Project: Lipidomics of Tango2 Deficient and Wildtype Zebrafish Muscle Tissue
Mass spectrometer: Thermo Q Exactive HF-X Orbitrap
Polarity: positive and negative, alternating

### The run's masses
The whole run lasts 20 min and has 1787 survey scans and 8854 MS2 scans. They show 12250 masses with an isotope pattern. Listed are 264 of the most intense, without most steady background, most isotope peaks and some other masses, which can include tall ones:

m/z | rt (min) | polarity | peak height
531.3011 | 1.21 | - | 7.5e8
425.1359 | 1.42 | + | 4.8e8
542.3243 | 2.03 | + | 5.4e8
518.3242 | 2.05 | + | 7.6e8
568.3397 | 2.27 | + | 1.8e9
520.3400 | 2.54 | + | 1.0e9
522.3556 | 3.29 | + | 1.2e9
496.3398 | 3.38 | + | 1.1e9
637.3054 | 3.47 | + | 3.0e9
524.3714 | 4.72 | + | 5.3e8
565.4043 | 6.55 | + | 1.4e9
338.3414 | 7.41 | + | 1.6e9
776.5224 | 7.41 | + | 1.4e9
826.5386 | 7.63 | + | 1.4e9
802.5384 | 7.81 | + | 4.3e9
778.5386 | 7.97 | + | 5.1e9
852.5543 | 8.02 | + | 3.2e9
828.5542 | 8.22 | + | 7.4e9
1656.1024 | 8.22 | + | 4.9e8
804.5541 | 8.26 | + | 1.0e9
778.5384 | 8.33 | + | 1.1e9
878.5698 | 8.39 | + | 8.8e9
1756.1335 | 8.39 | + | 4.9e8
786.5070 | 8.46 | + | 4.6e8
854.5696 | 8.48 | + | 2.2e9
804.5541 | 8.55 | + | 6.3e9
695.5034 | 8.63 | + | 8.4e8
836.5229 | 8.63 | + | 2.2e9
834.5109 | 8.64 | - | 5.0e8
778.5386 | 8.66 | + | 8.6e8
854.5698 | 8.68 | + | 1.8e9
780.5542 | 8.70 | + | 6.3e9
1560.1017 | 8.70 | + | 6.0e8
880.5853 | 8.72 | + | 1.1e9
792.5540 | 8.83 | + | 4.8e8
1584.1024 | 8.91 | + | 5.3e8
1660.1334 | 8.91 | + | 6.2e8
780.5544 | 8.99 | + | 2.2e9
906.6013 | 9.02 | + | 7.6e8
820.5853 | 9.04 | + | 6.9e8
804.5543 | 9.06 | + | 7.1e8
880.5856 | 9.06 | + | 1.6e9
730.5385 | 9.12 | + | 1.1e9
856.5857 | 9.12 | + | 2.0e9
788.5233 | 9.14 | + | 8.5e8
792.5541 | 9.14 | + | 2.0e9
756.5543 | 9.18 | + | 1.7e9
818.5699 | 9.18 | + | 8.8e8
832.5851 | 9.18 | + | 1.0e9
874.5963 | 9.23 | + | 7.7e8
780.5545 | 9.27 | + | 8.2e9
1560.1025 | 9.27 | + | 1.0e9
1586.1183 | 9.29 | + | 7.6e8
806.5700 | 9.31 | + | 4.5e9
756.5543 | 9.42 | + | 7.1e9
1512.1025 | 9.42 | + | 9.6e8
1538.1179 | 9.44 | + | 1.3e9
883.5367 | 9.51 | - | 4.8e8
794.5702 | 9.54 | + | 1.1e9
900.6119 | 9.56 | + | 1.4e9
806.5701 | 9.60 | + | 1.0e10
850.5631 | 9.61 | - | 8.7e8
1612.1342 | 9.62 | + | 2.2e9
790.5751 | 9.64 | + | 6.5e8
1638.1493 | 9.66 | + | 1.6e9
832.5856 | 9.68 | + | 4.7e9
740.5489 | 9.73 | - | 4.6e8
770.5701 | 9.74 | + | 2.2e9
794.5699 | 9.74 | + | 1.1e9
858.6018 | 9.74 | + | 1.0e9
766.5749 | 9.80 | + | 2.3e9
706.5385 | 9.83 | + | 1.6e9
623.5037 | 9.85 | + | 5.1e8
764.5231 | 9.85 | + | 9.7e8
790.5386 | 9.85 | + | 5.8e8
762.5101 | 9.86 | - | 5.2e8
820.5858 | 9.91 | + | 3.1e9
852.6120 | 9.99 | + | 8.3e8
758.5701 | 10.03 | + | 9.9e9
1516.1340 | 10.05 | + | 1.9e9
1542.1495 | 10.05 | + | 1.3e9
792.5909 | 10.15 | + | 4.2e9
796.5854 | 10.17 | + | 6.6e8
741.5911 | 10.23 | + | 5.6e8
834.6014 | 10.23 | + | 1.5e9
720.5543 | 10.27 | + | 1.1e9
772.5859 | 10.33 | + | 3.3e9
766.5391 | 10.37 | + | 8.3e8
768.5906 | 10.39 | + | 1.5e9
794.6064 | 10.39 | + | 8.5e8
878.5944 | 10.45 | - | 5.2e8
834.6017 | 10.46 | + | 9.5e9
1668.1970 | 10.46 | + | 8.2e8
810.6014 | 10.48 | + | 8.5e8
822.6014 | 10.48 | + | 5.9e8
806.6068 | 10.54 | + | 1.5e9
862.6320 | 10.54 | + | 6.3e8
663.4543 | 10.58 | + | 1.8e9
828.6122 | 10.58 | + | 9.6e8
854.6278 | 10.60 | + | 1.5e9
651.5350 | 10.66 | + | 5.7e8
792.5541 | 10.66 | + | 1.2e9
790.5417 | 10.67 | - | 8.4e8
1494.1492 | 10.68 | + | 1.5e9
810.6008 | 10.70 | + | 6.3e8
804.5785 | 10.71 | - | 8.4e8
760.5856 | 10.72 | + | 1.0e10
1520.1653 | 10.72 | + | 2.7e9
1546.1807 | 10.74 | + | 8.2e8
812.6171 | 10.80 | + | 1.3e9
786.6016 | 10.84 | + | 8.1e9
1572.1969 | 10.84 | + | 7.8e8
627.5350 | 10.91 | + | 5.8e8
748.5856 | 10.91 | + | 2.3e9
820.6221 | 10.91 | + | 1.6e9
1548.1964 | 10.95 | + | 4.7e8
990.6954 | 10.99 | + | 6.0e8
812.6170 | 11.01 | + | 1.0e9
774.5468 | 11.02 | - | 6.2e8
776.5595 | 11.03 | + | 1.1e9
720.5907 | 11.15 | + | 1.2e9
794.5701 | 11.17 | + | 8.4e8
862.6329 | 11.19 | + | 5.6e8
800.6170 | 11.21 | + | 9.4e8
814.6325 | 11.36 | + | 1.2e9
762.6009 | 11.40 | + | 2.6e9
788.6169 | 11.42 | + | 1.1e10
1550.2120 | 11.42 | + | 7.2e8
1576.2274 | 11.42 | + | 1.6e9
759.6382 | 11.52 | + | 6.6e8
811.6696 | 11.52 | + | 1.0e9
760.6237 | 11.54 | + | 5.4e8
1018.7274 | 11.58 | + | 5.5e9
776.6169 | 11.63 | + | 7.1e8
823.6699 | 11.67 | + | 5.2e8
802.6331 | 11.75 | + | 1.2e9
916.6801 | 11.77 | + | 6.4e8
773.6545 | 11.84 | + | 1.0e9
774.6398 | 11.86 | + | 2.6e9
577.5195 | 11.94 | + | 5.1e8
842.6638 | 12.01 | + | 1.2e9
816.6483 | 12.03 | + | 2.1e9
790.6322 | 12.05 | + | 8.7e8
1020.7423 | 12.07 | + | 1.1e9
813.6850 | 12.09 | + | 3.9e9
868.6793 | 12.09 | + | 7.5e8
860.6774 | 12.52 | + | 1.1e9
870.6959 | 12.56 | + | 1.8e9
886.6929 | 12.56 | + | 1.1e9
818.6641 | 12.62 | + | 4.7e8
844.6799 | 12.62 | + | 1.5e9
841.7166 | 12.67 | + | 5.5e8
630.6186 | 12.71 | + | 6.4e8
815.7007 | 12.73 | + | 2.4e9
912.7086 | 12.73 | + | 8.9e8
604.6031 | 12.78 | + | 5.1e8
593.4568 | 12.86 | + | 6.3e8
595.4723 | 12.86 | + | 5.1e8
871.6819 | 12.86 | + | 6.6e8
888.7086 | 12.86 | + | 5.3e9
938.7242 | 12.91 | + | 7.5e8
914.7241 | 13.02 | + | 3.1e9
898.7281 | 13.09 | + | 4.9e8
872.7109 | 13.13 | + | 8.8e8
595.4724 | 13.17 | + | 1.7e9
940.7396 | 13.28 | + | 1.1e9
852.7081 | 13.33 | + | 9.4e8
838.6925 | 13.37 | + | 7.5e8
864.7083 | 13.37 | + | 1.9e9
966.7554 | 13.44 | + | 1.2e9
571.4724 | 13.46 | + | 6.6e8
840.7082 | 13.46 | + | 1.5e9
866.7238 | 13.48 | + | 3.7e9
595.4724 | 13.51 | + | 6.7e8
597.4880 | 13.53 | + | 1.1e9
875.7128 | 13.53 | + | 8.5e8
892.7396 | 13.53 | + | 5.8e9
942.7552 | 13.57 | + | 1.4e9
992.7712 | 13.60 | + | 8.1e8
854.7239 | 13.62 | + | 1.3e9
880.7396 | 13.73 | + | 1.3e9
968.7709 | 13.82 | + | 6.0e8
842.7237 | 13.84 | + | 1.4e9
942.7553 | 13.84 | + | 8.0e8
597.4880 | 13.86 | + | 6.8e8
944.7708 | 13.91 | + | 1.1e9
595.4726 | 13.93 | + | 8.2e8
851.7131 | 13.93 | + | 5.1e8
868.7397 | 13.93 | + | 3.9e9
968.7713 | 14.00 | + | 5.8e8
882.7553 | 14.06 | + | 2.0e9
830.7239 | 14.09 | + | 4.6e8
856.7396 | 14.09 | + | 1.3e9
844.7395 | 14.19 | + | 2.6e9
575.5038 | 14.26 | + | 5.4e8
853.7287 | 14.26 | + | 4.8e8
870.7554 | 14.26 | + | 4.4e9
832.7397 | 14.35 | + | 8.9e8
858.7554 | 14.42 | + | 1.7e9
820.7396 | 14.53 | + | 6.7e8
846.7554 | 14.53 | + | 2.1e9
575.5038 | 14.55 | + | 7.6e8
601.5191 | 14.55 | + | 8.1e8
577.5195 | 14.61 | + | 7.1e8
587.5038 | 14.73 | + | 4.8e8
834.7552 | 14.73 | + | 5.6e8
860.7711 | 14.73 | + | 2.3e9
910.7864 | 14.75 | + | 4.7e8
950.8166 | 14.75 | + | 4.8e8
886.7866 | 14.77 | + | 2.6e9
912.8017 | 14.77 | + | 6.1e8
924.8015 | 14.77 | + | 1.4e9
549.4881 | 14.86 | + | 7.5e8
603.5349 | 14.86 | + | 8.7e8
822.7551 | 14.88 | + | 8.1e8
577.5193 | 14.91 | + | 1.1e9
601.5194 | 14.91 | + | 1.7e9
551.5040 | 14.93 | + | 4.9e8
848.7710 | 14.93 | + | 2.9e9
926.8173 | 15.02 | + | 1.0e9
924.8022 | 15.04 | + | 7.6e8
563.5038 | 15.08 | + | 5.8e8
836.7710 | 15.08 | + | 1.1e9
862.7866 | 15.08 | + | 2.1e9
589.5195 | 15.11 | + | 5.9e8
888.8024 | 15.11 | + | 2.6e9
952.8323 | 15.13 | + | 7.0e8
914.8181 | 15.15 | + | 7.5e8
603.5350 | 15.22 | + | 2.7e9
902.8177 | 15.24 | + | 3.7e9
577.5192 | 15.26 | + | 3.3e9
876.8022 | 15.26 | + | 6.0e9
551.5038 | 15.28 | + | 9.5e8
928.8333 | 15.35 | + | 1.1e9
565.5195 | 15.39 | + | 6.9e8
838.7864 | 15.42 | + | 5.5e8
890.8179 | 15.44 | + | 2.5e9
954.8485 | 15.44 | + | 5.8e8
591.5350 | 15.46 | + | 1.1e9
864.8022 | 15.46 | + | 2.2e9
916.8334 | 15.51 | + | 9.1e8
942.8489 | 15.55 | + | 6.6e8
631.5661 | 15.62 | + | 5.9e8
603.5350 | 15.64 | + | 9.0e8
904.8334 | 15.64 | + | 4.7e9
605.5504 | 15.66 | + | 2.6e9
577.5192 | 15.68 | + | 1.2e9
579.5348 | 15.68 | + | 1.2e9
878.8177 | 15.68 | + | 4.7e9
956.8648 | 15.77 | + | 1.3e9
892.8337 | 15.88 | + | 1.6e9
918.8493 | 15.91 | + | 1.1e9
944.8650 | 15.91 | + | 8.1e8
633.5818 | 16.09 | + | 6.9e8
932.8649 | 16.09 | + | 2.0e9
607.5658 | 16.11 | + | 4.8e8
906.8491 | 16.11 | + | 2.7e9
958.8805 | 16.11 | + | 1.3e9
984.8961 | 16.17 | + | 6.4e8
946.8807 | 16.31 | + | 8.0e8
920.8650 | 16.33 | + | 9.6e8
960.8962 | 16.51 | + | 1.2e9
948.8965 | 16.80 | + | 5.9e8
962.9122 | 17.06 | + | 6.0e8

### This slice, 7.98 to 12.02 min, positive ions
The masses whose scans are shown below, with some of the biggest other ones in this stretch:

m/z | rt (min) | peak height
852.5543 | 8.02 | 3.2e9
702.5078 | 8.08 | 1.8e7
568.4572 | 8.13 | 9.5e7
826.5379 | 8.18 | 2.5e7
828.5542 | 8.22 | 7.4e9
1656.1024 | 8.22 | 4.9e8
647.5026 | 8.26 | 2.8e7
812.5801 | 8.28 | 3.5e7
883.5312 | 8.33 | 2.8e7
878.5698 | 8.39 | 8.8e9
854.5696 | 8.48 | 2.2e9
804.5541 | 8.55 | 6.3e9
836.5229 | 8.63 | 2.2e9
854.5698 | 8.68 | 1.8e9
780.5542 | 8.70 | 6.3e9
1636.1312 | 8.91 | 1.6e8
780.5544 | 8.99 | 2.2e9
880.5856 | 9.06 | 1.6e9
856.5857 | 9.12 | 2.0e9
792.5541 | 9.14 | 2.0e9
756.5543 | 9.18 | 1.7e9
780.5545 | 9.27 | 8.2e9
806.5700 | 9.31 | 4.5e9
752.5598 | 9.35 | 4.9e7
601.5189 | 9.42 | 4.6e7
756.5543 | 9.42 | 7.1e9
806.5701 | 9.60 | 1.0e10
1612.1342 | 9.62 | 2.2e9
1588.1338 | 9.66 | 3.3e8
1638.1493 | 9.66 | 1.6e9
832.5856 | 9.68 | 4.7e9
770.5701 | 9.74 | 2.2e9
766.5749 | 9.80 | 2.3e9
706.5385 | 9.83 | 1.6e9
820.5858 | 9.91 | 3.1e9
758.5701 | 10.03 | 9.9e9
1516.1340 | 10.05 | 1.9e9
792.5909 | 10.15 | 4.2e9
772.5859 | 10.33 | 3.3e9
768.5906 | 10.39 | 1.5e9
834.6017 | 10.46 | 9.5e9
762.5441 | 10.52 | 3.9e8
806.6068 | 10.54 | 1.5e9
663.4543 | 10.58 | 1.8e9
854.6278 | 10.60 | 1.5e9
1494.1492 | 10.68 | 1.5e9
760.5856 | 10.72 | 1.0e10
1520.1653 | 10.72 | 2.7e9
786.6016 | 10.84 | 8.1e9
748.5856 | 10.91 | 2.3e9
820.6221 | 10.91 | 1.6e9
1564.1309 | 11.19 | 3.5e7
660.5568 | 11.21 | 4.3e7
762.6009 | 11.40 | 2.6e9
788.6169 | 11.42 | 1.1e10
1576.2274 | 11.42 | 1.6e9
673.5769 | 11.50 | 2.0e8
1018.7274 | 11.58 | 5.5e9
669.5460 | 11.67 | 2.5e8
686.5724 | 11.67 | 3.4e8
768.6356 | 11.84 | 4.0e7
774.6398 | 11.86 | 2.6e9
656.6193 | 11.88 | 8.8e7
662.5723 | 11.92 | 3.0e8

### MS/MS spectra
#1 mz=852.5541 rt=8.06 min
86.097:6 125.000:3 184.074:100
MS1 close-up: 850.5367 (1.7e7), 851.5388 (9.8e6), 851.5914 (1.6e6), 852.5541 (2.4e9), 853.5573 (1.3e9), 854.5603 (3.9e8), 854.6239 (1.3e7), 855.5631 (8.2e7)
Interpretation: phosphatidylcholine; PC 42:11; C50H78NO8P; [M+H]+. Sum composition; the individual chains are not resolved.
Assigned peaks:
86.097 C5H12N+
184.074 C5H15NO4P+

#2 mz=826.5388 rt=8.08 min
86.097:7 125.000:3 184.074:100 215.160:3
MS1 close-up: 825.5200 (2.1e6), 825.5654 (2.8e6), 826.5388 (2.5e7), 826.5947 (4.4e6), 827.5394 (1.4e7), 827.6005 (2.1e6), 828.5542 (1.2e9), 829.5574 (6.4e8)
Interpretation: PC 40:10, C48H76NO8P, [M+H]+; phosphatidylcholine by its class-specific fragments.
Assigned peaks:
86.097 C5H12N+
184.074 C5H15NO4P+

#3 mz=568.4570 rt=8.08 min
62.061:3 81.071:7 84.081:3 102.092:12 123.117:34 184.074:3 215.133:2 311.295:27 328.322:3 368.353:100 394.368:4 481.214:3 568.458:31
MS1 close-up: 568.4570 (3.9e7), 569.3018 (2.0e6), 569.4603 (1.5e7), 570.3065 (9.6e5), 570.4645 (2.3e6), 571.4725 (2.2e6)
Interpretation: Likely formula C33H61NO6 ([M+H]+, ion C33H62NO6+). (p = 0.97). Likely class: Fatty Acyls.
Assigned peaks:
81.071 C6H9+
102.092 C5H12NO+
123.117 C9H15+
311.295 C20H39O2+
368.353 C23H46NO2+
568.458 C33H62NO6+ (precursor)
Possible structures for C33H61NO6 [M+H]+ (probability):
CCCCCCCCCCCCCCCCCC(=O)OCCN1C(C)(C)CC(OC(=O)CCC(=O)O)CC1(C)C (in silico): 22%
not listed: 78%

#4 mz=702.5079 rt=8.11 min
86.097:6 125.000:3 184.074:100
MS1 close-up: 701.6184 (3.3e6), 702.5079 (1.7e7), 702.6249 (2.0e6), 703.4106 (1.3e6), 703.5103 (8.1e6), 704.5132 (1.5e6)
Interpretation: PC 30:2, C38H72NO8P, [M+H]+; phosphatidylcholine by its class-specific fragments. Sum composition; the individual chains are not resolved.
Assigned peaks:
86.097 C5H12N+
184.074 C5H15NO4P+

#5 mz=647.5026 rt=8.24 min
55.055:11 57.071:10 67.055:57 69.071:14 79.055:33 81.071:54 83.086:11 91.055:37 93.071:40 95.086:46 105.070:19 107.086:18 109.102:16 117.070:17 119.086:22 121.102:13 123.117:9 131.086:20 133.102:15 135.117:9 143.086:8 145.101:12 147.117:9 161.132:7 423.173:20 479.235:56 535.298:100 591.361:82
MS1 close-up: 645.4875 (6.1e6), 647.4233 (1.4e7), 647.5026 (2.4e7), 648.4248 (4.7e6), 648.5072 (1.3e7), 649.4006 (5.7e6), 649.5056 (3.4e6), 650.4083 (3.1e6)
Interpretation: Tentative composition C43H67O4+. A better scan would help confirm this. (p = 0.86).
Assigned peaks:
55.055 C4H7+
57.071 C4H9+
67.055 C5H7+
69.071 C5H9+
79.055 C6H7+
81.071 C6H9+
83.086 C6H11+
91.055 C7H7+
93.071 C7H9+
95.086 C7H11+
105.070 C8H9+
107.086 C8H11+
109.102 C8H13+
117.070 C9H9+
119.086 C9H11+
121.102 C9H13+
123.117 C9H15+
131.086 C10H11+
133.102 C10H13+
135.117 C10H15+
143.086 C11H11+
145.101 C11H13+
147.117 C11H15+

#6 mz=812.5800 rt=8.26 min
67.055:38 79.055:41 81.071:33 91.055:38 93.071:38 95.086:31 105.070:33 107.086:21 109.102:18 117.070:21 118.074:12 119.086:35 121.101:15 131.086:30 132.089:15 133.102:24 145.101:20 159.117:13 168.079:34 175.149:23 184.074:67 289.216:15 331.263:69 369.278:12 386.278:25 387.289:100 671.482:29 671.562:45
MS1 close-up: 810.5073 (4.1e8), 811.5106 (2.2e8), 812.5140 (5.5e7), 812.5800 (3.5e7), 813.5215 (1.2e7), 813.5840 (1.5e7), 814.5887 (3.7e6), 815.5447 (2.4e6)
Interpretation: Precursor loses C2H8NO4P to 671.562. Small ions: 145.101 C11H13+, 133.102 C10H13+, 131.086 C10H11+, 121.101 C9H13+, 119.086 C9H11+, 117.070 C9H9+, 109.102 C8H13+, 107.086 C8H11+, 105.070 C8H9+, 95.086 C7H11+, 93.071 C7H9+, 91.055 C7H7+, 81.071 C6H9+, 79.055 C6H7+, 67.055 C5H7+. Possible markers: 91.055 (benzyl or tropylium). Formula: undetermined. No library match. The spectrum may be mixed.

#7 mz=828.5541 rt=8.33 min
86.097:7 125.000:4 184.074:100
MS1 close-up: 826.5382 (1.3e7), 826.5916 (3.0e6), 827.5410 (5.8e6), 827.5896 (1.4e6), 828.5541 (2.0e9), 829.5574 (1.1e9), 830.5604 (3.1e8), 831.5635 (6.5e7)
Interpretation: phosphatidylcholine; PC 40:9; C48H78NO8P; [M+H]+.
Assigned peaks:
86.097 C5H12N+
184.074 C5H15NO4P+

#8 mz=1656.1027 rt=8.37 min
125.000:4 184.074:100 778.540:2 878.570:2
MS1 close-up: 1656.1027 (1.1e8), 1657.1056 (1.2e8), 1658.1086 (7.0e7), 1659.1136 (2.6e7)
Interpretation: Comes out with scan 7, and the two masses fit one molecule, C48H78NO8P, as [M+H]+ there and [2M+H]+ here. Likely the lipid PC 40:9 (C48H78NO8P, [2M+H]+). This ion alone may not settle the call. (p = 0.79).
Assigned peaks:
184.074 C5H15NO4P+

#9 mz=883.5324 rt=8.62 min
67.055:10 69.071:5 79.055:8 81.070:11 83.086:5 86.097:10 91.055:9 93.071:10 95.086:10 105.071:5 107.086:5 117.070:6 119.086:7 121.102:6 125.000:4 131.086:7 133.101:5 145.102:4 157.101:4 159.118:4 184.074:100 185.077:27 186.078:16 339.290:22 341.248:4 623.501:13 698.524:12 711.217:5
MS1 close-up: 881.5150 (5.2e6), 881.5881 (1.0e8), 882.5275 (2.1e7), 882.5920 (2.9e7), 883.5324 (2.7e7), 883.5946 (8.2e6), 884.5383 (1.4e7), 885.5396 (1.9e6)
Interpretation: Small ions: 133.101 C10H13+, 131.086 C10H11+, 121.102 C9H13+, 119.086 C9H11+, 117.070 C9H9+, 107.086 C8H11+, 105.071 C8H9+, 95.086 C7H11+, 93.071 C7H9+, 91.055 C7H7+, 86.097 C5H12N+, 81.070 C6H9+, 79.055 C6H7+, 69.071 C5H9+, 67.055 C5H7+. Formula: undetermined. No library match.

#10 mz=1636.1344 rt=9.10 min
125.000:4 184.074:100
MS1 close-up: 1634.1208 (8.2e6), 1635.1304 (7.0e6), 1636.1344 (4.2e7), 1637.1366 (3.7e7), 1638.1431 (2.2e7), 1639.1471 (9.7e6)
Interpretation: Tentative composition C94H161N2O16P2+.
Assigned peaks:
184.074 C5H15NO4P+

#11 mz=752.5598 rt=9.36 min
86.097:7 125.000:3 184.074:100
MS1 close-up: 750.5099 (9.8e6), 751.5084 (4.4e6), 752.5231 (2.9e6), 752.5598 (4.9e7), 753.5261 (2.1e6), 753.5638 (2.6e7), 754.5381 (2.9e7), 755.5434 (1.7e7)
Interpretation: Likely formula C43H78NO7P ([M+H]+, ion C43H79NO7P+). (p = 0.91). Likely class: Glycerophospholipids. A better scan would help confirm this.
Assigned peaks:
86.097 C5H12N+
184.074 C5H15NO4P+

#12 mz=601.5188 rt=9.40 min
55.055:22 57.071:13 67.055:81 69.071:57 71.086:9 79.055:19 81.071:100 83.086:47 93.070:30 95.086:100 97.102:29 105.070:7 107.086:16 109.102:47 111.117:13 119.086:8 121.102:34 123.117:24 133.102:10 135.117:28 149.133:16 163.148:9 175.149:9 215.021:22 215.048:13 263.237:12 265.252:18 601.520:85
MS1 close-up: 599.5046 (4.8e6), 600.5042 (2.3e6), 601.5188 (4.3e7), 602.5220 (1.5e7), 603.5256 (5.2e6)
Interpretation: Likely formula C39H70O5 ([M+H-H2O]+, ion C39H69O4+). (p = 0.90). Likely class: Glycerolipids.
Assigned peaks:
55.055 C4H7+
57.071 C4H9+
67.055 C5H7+
69.071 C5H9+
71.086 C5H11+
79.055 C6H7+
81.071 C6H9+
83.086 C6H11+
93.070 C7H9+
95.086 C7H11+
97.102 C7H13+
105.070 C8H9+
107.086 C8H11+
109.102 C8H13+
111.117 C8H15+
119.086 C9H11+
121.102 C9H13+
123.117 C9H15+
133.102 C10H13+
135.117 C10H15+
149.133 C11H17+
163.148 C12H19+
175.149 C13H19+
601.520 C39H69O4+ (precursor)

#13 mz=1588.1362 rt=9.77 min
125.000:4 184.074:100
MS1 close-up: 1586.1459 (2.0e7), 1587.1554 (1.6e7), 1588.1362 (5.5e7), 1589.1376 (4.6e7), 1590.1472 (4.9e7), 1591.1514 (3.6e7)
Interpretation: Tentative composition C90H161N2O16P2+.
Assigned peaks:
184.074 C5H15NO4P+

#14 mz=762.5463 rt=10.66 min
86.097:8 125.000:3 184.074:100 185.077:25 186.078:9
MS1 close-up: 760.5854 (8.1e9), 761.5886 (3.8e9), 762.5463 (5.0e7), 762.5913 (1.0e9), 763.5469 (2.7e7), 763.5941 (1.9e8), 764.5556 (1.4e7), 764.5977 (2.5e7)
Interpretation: Tentative composition C44H77NO7P+. (p = 0.78) Likely class: Glycerophospholipids. The spectrum may be mixed.
Assigned peaks:
86.097 C5H12N+
184.074 C5H15NO4P+

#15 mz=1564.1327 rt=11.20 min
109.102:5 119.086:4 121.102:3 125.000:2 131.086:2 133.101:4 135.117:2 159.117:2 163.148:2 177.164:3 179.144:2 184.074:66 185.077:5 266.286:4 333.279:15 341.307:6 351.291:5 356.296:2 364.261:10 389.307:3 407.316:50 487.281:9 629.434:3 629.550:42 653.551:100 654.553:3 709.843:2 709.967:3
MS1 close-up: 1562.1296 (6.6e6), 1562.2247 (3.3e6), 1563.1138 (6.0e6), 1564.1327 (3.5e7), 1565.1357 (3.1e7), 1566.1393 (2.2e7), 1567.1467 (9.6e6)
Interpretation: Tentative composition C88H161N2O16P2+. This ion alone may not settle the call. Some main peaks are unassigned, so the spectrum may be mixed.

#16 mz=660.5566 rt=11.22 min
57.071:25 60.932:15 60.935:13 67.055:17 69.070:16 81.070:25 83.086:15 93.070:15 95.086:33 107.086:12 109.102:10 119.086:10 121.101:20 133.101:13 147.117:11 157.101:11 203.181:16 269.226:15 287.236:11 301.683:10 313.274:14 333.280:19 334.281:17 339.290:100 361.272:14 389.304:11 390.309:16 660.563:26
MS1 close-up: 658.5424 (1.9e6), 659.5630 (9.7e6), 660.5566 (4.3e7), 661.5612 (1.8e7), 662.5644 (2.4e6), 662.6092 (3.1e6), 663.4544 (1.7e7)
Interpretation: Likely formula C41H70O5 ([M+NH4]+, ion C41H74NO5+). (p = 0.97). Likely class: Glycerolipids.
Assigned peaks:
57.071 C4H9+
67.055 C5H7+
69.070 C5H9+
81.070 C6H9+
83.086 C6H11+
93.070 C7H9+
95.086 C7H11+
107.086 C8H11+
109.102 C8H13+
119.086 C9H11+
121.101 C9H13+
133.101 C10H13+
147.117 C11H15+
203.181 C15H23+
313.274 C19H37O3+
333.280 C22H37O2+
339.290 C21H39O3+
660.563 C41H74NO5+ (precursor)

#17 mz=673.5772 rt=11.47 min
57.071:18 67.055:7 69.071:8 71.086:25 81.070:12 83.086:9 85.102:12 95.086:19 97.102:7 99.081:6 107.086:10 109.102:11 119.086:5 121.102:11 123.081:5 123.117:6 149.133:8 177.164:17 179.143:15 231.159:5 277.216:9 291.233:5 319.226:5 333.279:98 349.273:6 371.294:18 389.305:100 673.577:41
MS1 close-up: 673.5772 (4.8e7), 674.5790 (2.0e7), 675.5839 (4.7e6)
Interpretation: Tentative composition C43H77O5+. This ion alone may not settle the call. (p = 0.52).
Assigned peaks:
57.071 C4H9+
67.055 C5H7+
69.071 C5H9+
71.086 C5H11+
81.070 C6H9+
83.086 C6H11+
85.102 C6H13+
95.086 C7H11+
97.102 C7H13+
99.081 C6H11O+
107.086 C8H11+
109.102 C8H13+
119.086 C9H11+
121.102 C9H13+
123.081 C8H11O+
123.117 C9H15+
149.133 C11H17+
177.164 C13H21+
179.143 C12H19O+
291.233 C19H31O2+
389.305 C25H41O3+
673.577 C43H77O5+ (precursor)

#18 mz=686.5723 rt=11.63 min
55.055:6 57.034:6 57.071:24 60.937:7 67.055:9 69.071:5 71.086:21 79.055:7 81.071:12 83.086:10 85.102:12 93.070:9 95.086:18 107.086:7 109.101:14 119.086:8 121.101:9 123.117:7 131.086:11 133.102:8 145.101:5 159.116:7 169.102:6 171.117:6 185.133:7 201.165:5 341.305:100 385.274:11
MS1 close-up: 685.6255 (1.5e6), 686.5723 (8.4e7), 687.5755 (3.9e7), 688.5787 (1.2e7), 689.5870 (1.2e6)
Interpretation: Level 3: DG 18:0_22:6 | C43H72O5 | [M+NH4]+.
Assigned peaks:
55.055 C4H7+
57.034 C3H5O+
57.071 C4H9+
67.055 C5H7+
69.071 C5H9+
71.086 C5H11+
79.055 C6H7+
81.071 C6H9+
83.086 C6H11+
85.102 C6H13+
93.070 C7H9+
95.086 C7H11+
107.086 C8H11+
109.101 C8H13+
119.086 C9H11+
121.101 C9H13+
123.117 C9H15+
131.086 C10H11+
133.102 C10H13+
145.101 C11H13+
169.102 C13H13+
171.117 C13H15+
185.133 C14H17+
201.165 C15H21+
341.305 C21H41O3+
385.274 C25H37O3+

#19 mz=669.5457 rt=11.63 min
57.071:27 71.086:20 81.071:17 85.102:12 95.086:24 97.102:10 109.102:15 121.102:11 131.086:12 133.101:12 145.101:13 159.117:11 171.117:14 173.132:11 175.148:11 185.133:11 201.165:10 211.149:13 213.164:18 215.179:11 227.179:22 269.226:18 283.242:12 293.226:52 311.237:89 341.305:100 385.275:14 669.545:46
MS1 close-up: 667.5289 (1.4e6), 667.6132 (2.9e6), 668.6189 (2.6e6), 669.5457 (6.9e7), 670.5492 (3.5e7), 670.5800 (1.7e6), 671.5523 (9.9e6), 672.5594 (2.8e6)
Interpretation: Appears at about the same time as scan 18, and the two masses fit one molecule, C43H72O5, as [M+NH4]+ there and [M+H]+ here. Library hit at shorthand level: DG 18:0_22:6 | C43H72O5 | [M+H]+. (diacylglycerol).
Assigned peaks:
95.086 C7H11+
97.102 C7H13+
109.102 C8H13+
121.102 C9H13+
131.086 C10H11+
133.101 C10H13+
145.101 C11H13+
159.117 C12H15+
171.117 C13H15+
173.132 C13H17+
175.148 C13H19+
185.133 C14H17+
201.165 C15H21+
211.149 C16H19+
213.164 C16H21+
215.179 C16H23+
311.237 C22H31O+
341.305 C21H41O3+
385.275 C25H37O3+
669.545 C43H73O5+ (precursor)

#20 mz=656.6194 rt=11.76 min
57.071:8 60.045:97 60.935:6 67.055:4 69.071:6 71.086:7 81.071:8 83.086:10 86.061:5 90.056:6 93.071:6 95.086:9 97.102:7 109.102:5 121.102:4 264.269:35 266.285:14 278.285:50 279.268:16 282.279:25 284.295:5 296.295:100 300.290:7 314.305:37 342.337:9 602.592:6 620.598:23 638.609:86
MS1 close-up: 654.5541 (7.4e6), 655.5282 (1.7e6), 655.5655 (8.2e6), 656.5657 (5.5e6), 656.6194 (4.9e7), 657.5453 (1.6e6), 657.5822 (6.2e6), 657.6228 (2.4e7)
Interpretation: Ion formula C40H82NO5+; adduct and structure open. (p = 1.00). Likely class: Sphingolipids.
Assigned peaks:
57.071 C4H9+
60.045 C2H6NO+
67.055 C5H7+
69.071 C5H9+
71.086 C5H11+
81.071 C6H9+
83.086 C6H11+
86.061 C4H8NO+
90.056 C3H8NO2+
93.071 C7H9+
95.086 C7H11+
97.102 C7H13+
109.102 C8H13+
121.102 C9H13+
264.269 C18H34N+
266.285 C18H36N+
278.285 C19H36N+
282.279 C18H36NO+
284.295 C18H38NO+
342.337 C21H44NO2+
602.592 C40H76NO2+ loss of 3 H2O
620.598 C40H78NO3+ loss of 2 H2O
638.609 C40H80NO4+ loss of H2O

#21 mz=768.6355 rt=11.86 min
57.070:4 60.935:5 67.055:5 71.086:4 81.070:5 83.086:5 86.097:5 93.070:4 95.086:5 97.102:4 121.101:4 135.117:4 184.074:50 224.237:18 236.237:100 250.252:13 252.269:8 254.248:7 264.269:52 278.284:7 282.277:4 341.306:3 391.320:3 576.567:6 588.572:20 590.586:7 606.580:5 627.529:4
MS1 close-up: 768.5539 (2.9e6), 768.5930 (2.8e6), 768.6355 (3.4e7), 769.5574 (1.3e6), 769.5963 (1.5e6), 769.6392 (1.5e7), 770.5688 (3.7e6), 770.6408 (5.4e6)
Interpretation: [M+H]+ of HexCer 39:2;O2, C45H85NO8 (rule-based lipid annotation).
Assigned peaks:
57.070 C4H9+
67.055 C5H7+
81.070 C6H9+
83.086 C6H11+
95.086 C7H11+
97.102 C7H13+
121.101 C9H13+
224.237 C15H30N+
236.237 C16H30N+
252.269 C17H34N+
588.572 C39H74NO2+

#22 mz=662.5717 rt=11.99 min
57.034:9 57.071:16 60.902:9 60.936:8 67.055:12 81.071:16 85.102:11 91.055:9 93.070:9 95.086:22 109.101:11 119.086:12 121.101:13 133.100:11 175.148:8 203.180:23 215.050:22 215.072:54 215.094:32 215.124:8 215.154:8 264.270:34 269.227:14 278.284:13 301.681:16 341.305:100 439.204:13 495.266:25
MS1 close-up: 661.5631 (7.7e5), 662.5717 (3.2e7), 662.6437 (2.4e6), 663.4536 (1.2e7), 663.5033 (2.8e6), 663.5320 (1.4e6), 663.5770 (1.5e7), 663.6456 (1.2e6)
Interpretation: Tentative composition C41H76NO5+. (p = 0.74).
Assigned peaks:
57.034 C3H5O+
57.071 C4H9+
67.055 C5H7+
81.071 C6H9+
85.102 C6H13+
91.055 C7H7+
93.070 C7H9+
95.086 C7H11+
109.101 C8H13+
119.086 C9H11+
121.101 C9H13+
175.148 C13H19+
203.180 C15H23+
215.072 C13H11O3+
215.094 C13H13NO2+•
264.270 C18H34N+
269.227 C20H29+

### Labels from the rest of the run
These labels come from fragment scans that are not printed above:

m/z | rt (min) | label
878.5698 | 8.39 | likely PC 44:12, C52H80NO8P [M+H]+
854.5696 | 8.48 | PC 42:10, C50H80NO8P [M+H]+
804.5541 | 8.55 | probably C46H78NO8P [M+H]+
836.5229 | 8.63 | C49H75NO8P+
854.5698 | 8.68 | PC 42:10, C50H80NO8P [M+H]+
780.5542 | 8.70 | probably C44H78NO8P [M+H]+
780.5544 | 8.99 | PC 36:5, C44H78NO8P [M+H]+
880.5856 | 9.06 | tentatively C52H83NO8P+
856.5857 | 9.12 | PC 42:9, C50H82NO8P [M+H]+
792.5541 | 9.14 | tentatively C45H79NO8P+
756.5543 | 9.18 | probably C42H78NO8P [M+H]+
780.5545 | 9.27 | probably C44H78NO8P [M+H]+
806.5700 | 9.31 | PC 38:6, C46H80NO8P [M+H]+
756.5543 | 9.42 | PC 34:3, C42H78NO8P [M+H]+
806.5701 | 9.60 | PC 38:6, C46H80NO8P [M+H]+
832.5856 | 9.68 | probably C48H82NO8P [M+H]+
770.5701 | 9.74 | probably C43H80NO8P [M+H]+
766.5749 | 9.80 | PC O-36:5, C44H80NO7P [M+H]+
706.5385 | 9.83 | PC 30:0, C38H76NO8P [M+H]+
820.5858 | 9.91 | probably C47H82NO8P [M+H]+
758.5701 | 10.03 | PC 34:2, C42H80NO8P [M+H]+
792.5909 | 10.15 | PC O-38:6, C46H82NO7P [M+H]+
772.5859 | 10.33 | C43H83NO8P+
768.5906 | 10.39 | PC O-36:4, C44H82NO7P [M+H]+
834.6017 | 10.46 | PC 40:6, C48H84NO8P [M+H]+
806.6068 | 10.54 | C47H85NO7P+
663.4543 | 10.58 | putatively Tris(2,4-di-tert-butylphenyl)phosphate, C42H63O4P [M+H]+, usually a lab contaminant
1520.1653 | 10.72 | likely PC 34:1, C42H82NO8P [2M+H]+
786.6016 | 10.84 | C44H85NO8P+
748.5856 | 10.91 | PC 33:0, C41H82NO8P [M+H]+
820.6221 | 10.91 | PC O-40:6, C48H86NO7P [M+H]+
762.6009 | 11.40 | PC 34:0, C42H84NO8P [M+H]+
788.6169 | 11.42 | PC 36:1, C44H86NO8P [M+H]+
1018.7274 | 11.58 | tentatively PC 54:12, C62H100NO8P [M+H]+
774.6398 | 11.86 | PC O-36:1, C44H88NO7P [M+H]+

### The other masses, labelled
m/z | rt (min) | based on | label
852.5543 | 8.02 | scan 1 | PC 42:11, C50H78NO8P [M+H]+
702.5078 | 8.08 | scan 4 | PC 30:2, C38H72NO8P [M+H]+
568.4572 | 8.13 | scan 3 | probably C33H61NO6 [M+H]+
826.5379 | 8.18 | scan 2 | PC 40:10, C48H76NO8P [M+H]+
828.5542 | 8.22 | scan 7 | PC 40:9, C48H78NO8P [M+H]+
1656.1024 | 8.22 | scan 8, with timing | probably [2M+H]+ of the molecule that gives 828.5542 (PC 40:9)
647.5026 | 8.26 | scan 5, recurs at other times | tentatively C43H67O4+ (perhaps background, or a peak's tail)
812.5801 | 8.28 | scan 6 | not assigned
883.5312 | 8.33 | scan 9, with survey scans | probably an isotope peak of 882.5265
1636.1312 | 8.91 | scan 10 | tentatively C94H161N2O16P2+
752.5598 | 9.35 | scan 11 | probably C43H78NO7P [M+H]+
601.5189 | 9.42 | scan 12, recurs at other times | probably C39H70O5 [M+H-H2O]+ (perhaps background, or a peak's tail)
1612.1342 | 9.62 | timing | probably [2M+H]+ of the molecule that gives 806.5701 (PC 38:6)
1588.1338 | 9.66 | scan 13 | tentatively C90H161N2O16P2+
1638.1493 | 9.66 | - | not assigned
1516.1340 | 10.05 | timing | probably [2M+H]+ of the molecule that gives 758.5701 (PC 34:2)
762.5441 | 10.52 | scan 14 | tentatively C44H77NO7P+ (the spectrum may be mixed)
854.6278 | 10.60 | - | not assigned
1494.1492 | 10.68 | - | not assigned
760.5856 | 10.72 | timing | probably [M+H]+ of the molecule that gives 1520.1653 (likely PC 34:1)
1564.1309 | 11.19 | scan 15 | tentatively C88H161N2O16P2+ (the spectrum may be mixed)
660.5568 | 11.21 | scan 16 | probably C41H70O5 [M+NH4]+
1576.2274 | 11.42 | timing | probably [2M+H]+ of the molecule that gives 788.6169 (PC 36:1)
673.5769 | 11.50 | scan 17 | tentatively C43H77O5+
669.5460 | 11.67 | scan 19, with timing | probably [M+H]+ of the molecule that gives 686.5724 (DG 18:0_22:6)
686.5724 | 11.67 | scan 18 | DG 18:0_22:6, C43H72O5 [M+NH4]+
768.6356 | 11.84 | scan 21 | HexCer 39:2;O2, C45H85NO8 [M+H]+
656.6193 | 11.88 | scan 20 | C40H82NO5+
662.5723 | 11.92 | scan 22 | tentatively C41H76NO5+

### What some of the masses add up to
- At 8.22 min, 2 masses probably come from one molecule, PC 40:9 (C48H78NO8P): 828.5542 [M+H]+ and 1656.1024 [2M+H]+.
- At 9.60 min, 2 masses probably come from one molecule, PC 38:6 (C46H80NO8P): 806.5701 [M+H]+ and 1612.1342 [2M+H]+.
- At 10.03 min, 2 masses probably come from one molecule, PC 34:2 (C42H80NO8P): 758.5701 [M+H]+ and 1516.1340 [2M+H]+.
- At 10.72 min, 2 masses probably come from one molecule, likely PC 34:1 (C42H82NO8P): 1520.1653 [2M+H]+ and 760.5856 [M+H]+.
- At 11.42 min, 2 masses probably come from one molecule, PC 36:1 (C44H86NO8P): 788.6169 [M+H]+ and 1576.2274 [2M+H]+.
- At 11.67 min, 2 masses probably come from one molecule, DG 18:0_22:6 (C43H72O5): 686.5724 [M+NH4]+ and 669.5460 [M+H]+.